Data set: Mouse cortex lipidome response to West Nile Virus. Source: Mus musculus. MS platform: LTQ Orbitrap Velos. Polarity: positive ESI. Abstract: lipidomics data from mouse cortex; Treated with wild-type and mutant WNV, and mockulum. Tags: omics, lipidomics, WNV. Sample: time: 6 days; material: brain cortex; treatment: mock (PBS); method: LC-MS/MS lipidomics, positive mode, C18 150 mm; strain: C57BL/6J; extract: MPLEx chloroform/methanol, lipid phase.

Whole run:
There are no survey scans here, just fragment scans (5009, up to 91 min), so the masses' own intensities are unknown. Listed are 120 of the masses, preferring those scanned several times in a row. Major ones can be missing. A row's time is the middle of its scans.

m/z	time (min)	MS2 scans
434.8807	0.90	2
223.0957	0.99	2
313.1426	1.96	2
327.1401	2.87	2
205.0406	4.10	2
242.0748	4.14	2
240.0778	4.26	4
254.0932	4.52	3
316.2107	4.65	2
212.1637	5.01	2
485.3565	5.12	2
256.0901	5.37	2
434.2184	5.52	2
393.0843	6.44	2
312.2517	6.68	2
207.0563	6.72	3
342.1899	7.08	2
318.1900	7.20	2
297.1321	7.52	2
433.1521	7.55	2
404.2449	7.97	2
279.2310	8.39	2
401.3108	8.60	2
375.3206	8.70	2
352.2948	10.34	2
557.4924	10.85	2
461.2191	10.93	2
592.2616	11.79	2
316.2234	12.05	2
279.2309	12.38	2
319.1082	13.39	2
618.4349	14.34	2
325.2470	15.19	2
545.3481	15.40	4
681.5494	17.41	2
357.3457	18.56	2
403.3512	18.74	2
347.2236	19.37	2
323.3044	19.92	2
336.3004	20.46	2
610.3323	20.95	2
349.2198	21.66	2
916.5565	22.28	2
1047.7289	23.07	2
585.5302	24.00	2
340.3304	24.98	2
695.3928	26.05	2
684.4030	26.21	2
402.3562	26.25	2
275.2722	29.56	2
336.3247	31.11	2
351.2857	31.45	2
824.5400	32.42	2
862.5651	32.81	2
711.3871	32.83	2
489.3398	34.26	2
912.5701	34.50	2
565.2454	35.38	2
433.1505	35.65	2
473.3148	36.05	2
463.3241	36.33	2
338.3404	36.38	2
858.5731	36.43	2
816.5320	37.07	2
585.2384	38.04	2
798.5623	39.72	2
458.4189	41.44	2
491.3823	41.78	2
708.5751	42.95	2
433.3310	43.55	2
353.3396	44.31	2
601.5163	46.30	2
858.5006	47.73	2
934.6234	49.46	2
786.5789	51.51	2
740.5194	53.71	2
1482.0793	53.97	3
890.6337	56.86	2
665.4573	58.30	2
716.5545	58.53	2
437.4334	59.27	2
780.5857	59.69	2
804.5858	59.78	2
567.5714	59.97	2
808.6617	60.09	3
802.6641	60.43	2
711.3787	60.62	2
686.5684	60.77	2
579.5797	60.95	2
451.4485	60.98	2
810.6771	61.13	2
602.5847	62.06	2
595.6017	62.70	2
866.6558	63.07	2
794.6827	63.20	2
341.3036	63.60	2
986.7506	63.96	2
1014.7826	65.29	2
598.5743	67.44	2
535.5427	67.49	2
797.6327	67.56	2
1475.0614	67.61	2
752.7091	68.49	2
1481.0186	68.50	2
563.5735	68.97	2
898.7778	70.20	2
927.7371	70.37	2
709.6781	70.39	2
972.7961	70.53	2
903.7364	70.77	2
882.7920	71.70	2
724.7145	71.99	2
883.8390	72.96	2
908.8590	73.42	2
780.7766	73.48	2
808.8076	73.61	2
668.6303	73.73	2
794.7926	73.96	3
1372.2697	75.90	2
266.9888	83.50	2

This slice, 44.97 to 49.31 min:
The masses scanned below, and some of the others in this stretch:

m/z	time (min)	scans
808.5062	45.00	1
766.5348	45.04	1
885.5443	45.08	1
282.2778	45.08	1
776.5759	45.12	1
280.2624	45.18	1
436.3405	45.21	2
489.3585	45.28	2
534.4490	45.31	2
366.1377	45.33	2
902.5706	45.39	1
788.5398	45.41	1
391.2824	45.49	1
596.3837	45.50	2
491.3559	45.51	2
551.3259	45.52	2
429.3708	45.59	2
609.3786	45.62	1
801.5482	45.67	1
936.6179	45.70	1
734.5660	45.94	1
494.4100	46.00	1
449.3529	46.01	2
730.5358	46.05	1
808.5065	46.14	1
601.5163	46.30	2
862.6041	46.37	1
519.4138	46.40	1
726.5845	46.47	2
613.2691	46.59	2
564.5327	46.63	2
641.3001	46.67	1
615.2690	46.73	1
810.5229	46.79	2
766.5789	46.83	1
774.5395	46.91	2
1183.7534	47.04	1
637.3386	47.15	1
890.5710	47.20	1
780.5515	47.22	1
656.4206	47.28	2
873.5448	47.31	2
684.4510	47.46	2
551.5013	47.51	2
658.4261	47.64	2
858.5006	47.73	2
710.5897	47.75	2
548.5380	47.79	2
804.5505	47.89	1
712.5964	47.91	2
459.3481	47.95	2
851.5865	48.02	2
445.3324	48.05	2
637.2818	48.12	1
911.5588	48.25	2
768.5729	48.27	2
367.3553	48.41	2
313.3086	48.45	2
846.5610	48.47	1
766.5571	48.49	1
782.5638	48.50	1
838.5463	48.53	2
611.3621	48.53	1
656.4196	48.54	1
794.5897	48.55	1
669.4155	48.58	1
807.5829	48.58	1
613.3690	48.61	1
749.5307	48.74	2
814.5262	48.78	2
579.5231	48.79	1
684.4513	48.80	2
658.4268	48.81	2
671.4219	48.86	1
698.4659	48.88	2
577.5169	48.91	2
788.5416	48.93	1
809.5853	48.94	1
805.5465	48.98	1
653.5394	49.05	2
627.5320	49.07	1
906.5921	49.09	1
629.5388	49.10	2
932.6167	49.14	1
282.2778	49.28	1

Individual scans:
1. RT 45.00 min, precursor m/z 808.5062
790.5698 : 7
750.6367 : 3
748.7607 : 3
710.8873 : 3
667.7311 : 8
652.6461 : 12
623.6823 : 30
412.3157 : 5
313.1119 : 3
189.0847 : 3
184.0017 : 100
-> C44H75NO10P+; most likely C44H74NO10P as [M+H]+. No structure assigned. Likely class: Glycerophospholipids. This scan alone may not settle the call.

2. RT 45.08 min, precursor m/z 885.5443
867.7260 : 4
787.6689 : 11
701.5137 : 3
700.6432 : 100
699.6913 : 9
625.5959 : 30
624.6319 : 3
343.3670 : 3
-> Best ion formula, uncertain: C47H82O13P+. This scan alone may not settle the call. Some main peaks are unassigned, so the spectrum may be mixed.

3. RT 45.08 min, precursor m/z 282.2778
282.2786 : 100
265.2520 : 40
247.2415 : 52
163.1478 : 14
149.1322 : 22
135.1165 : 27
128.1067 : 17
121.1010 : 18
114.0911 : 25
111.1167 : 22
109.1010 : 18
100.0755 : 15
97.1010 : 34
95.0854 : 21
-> A weak lead: FA 18:1 amide, C18H35NO, [M+H]+.
Assigned peaks: 95.0854 = C7H11+; 97.1010 = C7H13+; 100.0755 = C5H10NO+; 109.1010 = C8H13+; 111.1167 = C8H15+; 114.0911 = C6H12NO+; 121.1010 = C9H13+; 128.1067 = C7H14NO+; 135.1165 = C10H15+; 149.1322 = C11H17+; 247.2415 = C18H31+ (loss of H2O + NH3); 265.2520 = C18H33O+ (loss of NH3); 282.2786 = C18H36NO+ precursor

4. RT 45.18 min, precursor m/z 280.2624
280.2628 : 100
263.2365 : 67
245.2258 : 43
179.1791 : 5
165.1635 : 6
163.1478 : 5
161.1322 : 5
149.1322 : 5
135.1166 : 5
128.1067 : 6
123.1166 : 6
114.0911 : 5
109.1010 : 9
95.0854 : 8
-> Composition C18H34NO+; not identified further.
Assigned peaks: 95.0854 = C7H11+; 109.1010 = C8H13+; 114.0911 = C6H12NO+; 123.1166 = C9H15+; 128.1067 = C7H14NO+; 135.1166 = C10H15+; 149.1322 = C11H17+; 163.1478 = C12H19+; 165.1635 = C12H21+; 179.1791 = C13H23+; 245.2258 = C18H29+ (loss of H2O + NH3); 263.2365 = C18H31O+ (loss of NH3); 280.2628 = C18H34NO+ precursor

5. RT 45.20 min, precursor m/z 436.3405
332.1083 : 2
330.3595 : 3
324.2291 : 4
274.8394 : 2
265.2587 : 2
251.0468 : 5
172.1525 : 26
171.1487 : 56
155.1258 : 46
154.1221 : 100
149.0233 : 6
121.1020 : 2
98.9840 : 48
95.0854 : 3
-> Best ion formula, uncertain: C26H46NO4+. This scan alone may not settle the call. Some main peaks are unassigned, so the spectrum may be mixed.

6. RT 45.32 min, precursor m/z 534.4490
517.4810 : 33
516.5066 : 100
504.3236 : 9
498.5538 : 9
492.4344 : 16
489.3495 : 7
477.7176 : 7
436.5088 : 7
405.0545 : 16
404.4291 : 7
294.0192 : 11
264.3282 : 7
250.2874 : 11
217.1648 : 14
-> Best ion formula, uncertain: C33H60NO4+. This scan alone may not settle the call.

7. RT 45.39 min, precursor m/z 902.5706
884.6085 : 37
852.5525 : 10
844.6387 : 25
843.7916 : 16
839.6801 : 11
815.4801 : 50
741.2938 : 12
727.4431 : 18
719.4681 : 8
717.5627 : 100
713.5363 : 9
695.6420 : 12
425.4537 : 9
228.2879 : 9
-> Best ion formula, uncertain: C47H85NO13P+. This scan alone may not settle the call.

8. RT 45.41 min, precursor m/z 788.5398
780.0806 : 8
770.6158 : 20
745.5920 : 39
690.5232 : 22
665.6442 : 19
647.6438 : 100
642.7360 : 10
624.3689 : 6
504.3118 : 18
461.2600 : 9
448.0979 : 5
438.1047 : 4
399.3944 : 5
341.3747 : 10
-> Best ion formula, uncertain: C42H79NO10P+. Some main peaks are unassigned, so the spectrum may be mixed.

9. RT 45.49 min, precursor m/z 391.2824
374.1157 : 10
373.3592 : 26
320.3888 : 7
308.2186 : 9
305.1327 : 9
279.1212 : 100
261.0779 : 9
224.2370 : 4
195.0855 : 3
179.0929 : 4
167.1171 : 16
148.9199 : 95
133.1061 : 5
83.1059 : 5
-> Best ion formula, uncertain: C24H39O4+. This scan alone may not settle the call. Some main peaks are unassigned, so the spectrum may be mixed.

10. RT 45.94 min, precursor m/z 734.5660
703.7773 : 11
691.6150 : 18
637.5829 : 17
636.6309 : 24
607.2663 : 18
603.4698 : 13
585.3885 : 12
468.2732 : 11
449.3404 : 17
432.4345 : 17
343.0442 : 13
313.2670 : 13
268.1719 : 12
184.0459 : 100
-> Composition C40H81NO8P+; not identified further.

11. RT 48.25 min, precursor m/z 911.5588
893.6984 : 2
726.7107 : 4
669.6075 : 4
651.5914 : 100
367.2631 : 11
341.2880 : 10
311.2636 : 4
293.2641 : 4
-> C49H84O13P+; most likely C49H83O13P as [M+H]+. No structure assigned. Likely class: Glycerophospholipids. This scan alone may not settle the call.
Assigned peaks: 367.2631 = C25H35O2+; 651.5914 = C41H79O5+

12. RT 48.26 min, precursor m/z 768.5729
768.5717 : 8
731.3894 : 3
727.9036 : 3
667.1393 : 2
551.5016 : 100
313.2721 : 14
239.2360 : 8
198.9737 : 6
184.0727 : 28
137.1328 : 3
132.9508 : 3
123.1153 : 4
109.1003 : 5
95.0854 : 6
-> Best ion formula, uncertain: C40H83NO10P+. This scan alone may not settle the call.
Assigned peaks: 95.0854 = C7H11+; 109.1003 = C8H13+; 184.0727 = C5H15NO4P+; 239.2360 = C16H31O+; 313.2721 = C19H37O3+; 551.5016 = C35H67O4+; 768.5717 = C40H83NO10P+ precursor

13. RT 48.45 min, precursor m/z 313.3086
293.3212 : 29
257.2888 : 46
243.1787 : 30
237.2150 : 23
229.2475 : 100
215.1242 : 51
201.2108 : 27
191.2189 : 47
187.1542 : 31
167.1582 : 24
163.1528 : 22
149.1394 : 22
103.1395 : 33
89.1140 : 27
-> Best ion formula, uncertain: C20H41O2+. Some main peaks are unassigned, so the spectrum may be mixed.

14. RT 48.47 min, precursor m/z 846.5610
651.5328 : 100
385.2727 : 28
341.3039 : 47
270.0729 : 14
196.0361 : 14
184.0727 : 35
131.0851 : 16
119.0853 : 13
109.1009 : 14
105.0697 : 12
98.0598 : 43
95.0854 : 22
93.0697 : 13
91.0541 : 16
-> Small ions: 131.0851 C10H11+, 119.0853 C9H11+, 109.1009 C8H13+, 105.0697 C8H9+, 98.0598 C5H8NO+, 95.0854 C7H11+, 93.0697 C7H9+, 91.0541 C7H7+. No formula scored well. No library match.

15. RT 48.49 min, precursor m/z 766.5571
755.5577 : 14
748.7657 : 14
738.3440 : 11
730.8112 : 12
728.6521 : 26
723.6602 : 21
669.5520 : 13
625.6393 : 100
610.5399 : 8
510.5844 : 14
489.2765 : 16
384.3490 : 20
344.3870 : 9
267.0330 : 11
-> Best ion formula, uncertain: C40H81NO10P+. This scan alone may not settle the call. Some main peaks are unassigned, so the spectrum may be mixed.

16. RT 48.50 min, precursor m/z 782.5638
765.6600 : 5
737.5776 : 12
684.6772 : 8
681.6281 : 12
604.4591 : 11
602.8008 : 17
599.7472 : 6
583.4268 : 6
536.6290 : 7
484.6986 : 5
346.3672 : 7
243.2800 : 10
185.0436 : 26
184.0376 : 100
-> Best ion formula, uncertain: C44H81NO8P+. This scan alone may not settle the call.

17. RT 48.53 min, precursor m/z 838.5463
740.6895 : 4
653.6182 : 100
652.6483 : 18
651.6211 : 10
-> Composition C46H79NO10P+; not identified further. The selected precursor is its M+2 isotope peak.

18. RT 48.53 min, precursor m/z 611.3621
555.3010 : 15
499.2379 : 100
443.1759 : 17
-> Best ion formula, uncertain: C40H52O3P+.
Candidates for C40H51O3P [M+H]+, with the chance of each: CC(C)(C)c1ccc(OP(Oc2ccc(-c3ccccc3)cc2)Oc2ccc(C(C)(C)C)cc2C(C)(C)C)c(C(C)(C)C)c1 (in silico): 0.10; not listed: 0.90
Assigned peaks: 443.1759 = C28H28O3P+; 499.2379 = C32H36O3P+; 555.3010 = C36H44O3P+ (loss of C4H8)

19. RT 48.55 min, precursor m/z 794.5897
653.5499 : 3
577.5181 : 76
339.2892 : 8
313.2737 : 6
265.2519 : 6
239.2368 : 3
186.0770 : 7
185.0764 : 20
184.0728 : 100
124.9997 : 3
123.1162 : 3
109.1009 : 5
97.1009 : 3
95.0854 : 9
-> Small ions: 109.1009 C8H13+, 95.0854 C7H11+. No formula scored well. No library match.

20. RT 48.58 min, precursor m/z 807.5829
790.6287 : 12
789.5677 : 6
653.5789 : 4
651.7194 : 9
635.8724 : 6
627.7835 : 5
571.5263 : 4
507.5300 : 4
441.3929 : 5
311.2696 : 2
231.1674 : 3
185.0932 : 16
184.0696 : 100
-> Best ion formula, uncertain: C42H84N2O10P+.

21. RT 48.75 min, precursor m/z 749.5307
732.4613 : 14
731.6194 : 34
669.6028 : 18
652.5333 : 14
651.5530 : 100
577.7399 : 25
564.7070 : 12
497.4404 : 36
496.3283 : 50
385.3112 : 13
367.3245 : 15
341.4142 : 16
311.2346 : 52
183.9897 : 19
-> Best ion formula, uncertain: C40H78O10P+. This scan alone may not settle the call.

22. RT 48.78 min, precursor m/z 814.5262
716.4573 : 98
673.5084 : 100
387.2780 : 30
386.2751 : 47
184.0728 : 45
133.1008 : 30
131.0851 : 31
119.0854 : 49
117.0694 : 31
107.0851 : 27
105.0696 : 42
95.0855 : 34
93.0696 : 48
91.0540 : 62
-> Best ion formula, uncertain: C47H75NO8P+. The selected precursor is its M+2 isotope peak.

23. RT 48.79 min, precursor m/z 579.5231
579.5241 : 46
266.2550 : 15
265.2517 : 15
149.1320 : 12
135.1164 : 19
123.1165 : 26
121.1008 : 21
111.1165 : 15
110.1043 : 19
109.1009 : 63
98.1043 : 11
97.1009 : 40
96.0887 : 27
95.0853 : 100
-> Small ions: 149.1320 C11H17+, 135.1164 C10H15+, 123.1165 C9H15+, 121.1008 C9H13+, 111.1165 C8H15+, 109.1009 C8H13+, 97.1009 C7H13+, 95.0853 C7H11+. Candidate ion formulas, none certain: C39H67N2O+, score 0.09. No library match.

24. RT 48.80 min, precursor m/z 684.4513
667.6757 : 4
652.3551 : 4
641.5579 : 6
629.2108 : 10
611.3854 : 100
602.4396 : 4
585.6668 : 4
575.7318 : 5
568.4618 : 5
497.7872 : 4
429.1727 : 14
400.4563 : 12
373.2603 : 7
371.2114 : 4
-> Reads as siloxane background ion. This scan alone may not settle the call.

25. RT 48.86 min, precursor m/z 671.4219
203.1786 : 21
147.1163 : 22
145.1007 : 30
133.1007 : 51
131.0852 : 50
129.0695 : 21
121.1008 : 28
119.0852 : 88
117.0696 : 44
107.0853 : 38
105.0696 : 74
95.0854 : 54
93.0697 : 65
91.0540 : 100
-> Small ions: 147.1163 C11H15+, 145.1007 C11H13+, 133.1007 C10H13+, 131.0852 C10H11+, 129.0695 C10H9+, 121.1008 C9H13+, 119.0852 C9H11+, 117.0696 C9H9+, 107.0853 C8H11+, 105.0696 C8H9+, 95.0854 C7H11+, 93.0697 C7H9+, 91.0540 C7H7+. Candidate ion formulas, none certain: C50H55O+, score 0.13. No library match.

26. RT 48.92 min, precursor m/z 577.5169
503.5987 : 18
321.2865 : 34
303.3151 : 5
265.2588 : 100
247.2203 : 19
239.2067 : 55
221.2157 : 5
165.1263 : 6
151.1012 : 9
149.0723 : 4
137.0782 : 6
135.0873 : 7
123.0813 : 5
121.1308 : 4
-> Composition C37H69O4+; not identified further. This scan alone may not settle the call.

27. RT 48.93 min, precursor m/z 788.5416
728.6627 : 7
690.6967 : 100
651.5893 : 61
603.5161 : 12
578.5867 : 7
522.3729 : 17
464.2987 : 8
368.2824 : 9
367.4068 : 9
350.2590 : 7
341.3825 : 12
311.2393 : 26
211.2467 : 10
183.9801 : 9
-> Best ion formula, uncertain: C42H79NO10P+.

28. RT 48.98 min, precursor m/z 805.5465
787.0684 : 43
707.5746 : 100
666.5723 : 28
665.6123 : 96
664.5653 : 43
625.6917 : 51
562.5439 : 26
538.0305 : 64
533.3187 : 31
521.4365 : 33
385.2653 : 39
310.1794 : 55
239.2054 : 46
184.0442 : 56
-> Best ion formula, uncertain: C45H78N2O8P+.

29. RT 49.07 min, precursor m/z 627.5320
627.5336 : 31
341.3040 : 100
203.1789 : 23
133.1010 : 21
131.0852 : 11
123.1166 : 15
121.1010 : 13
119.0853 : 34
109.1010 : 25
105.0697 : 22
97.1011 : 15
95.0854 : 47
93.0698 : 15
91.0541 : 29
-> Best ion formula, uncertain: C41H71O4+.
Assigned peaks: 91.0541 = C7H7+; 93.0698 = C7H9+; 95.0854 = C7H11+; 97.1011 = C7H13+; 105.0697 = C8H9+; 109.1010 = C8H13+; 119.0853 = C9H11+; 121.1010 = C9H13+; 123.1166 = C9H15+; 131.0852 = C10H11+; 133.1010 = C10H13+; 203.1789 = C15H23+; 341.3040 = C21H41O3+; 627.5336 = C41H71O4+ precursor

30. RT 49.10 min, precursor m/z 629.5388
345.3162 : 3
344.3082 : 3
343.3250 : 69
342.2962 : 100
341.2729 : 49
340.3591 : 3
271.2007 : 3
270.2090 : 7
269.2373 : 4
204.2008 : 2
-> Best ion formula, uncertain: C41H71O4+. The selected precursor is its M+2 isotope peak.

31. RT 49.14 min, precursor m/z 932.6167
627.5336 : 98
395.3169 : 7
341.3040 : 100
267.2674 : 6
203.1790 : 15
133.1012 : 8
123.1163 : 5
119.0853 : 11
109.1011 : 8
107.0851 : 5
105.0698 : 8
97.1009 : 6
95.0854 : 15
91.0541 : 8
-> Small ions: 133.1012 C10H13+, 119.0853 C9H11+, 109.1011 C8H13+, 105.0698 C8H9+, 97.1009 C7H13+, 95.0854 C7H11+, 91.0541 C7H7+. No formula scored well. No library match.

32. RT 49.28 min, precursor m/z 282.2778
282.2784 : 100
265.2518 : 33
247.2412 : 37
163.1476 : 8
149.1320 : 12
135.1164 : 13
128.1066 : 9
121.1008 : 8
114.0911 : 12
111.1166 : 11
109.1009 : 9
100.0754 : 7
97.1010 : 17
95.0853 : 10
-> A weak lead: FA 18:1 amide, C18H35NO, [M+H]+.
Assigned peaks: 95.0853 = C7H11+; 97.1010 = C7H13+; 100.0754 = C5H10NO+; 109.1009 = C8H13+; 111.1166 = C8H15+; 114.0911 = C6H12NO+; 121.1008 = C9H13+; 128.1066 = C7H14NO+; 135.1164 = C10H15+; 149.1320 = C11H17+; 247.2412 = C18H31+ (loss of H2O + NH3); 265.2518 = C18H33O+ (loss of NH3); 282.2784 = C18H36NO+ precursor

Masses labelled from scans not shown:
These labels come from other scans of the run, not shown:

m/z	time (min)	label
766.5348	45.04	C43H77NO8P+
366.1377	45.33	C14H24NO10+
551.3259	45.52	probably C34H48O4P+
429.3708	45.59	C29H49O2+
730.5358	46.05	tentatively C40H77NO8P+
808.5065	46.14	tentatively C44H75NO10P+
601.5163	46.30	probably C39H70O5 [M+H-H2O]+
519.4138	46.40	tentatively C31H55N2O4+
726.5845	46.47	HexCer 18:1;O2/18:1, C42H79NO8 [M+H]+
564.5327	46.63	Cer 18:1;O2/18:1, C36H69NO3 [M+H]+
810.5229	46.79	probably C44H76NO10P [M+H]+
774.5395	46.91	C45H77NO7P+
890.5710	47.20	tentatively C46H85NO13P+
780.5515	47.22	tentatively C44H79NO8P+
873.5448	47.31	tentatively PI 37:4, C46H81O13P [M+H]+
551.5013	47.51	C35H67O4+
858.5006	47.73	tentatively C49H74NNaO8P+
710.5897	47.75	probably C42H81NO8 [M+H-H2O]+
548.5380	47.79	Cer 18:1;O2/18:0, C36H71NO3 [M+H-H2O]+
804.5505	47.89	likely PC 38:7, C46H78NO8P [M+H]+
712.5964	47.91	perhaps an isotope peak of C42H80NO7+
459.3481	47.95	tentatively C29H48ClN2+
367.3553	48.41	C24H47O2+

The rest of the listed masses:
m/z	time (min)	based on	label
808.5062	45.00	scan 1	probably C44H74NO10P [M+H]+
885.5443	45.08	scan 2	tentatively C47H82O13P+ (the spectrum may be mixed)
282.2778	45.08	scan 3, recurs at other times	tentatively FA 18:1 amide, C18H35NO [M+H]+, usually a lab contaminant (perhaps background, or a peak's tail)
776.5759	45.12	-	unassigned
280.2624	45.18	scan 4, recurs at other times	C18H34NO+ (perhaps background, or a peak's tail)
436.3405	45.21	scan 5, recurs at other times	tentatively C26H46NO4+ (the spectrum may be mixed) (perhaps background, or a peak's tail)
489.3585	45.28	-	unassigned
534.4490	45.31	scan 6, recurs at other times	tentatively C33H60NO4+ (perhaps background, or a peak's tail)
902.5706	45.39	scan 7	tentatively C47H85NO13P+
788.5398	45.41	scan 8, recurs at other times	tentatively C42H79NO10P+ (the spectrum may be mixed) (perhaps background, or a peak's tail)
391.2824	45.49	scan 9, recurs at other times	tentatively C24H39O4+ (the spectrum may be mixed) (perhaps background, or a peak's tail)
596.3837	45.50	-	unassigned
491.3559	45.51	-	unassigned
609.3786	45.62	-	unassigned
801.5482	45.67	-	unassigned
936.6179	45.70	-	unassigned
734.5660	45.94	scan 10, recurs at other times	probably C40H81NO8P+ (perhaps background, or a peak's tail)
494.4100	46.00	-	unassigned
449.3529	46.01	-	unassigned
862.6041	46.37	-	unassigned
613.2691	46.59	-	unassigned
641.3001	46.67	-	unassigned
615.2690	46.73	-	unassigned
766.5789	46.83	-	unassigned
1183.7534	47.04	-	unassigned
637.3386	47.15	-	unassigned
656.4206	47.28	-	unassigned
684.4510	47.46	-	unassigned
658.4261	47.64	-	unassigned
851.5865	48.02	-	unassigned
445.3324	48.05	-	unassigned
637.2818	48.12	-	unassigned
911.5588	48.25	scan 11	probably C49H83O13P [M+H]+
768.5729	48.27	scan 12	tentatively C40H83NO10P+
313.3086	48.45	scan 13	tentatively C20H41O2+ (the spectrum may be mixed)
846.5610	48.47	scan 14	unassigned
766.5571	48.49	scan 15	tentatively C40H81NO10P+ (the spectrum may be mixed)
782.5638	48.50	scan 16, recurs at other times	tentatively C44H81NO8P+ (perhaps background, or a peak's tail)
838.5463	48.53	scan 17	perhaps an isotope peak of C46H79NO10P+
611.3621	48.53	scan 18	tentatively C40H52O3P+
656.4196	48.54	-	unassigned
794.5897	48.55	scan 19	unassigned
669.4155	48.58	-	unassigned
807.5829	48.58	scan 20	tentatively C42H84N2O10P+
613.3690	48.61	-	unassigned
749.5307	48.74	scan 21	tentatively C40H78O10P+
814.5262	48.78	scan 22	perhaps an isotope peak of C47H75NO8P+
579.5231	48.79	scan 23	unassigned
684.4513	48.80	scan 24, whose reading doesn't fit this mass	unassigned
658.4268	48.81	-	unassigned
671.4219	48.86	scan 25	unassigned
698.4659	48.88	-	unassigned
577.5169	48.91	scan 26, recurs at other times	probably C37H69O4+ (perhaps background, or a peak's tail)
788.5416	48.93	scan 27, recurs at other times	tentatively C42H79NO10P+ (perhaps background, or a peak's tail)
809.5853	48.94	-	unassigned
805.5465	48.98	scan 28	tentatively C45H78N2O8P+
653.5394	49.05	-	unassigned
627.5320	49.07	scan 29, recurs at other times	tentatively C41H71O4+ (perhaps background, or a peak's tail)
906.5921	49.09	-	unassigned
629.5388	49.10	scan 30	perhaps an isotope peak of C41H71O4+
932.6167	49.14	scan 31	unassigned
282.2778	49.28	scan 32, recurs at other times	tentatively FA 18:1 amide, C18H35NO [M+H]+, usually a lab contaminant (perhaps background, or a peak's tail)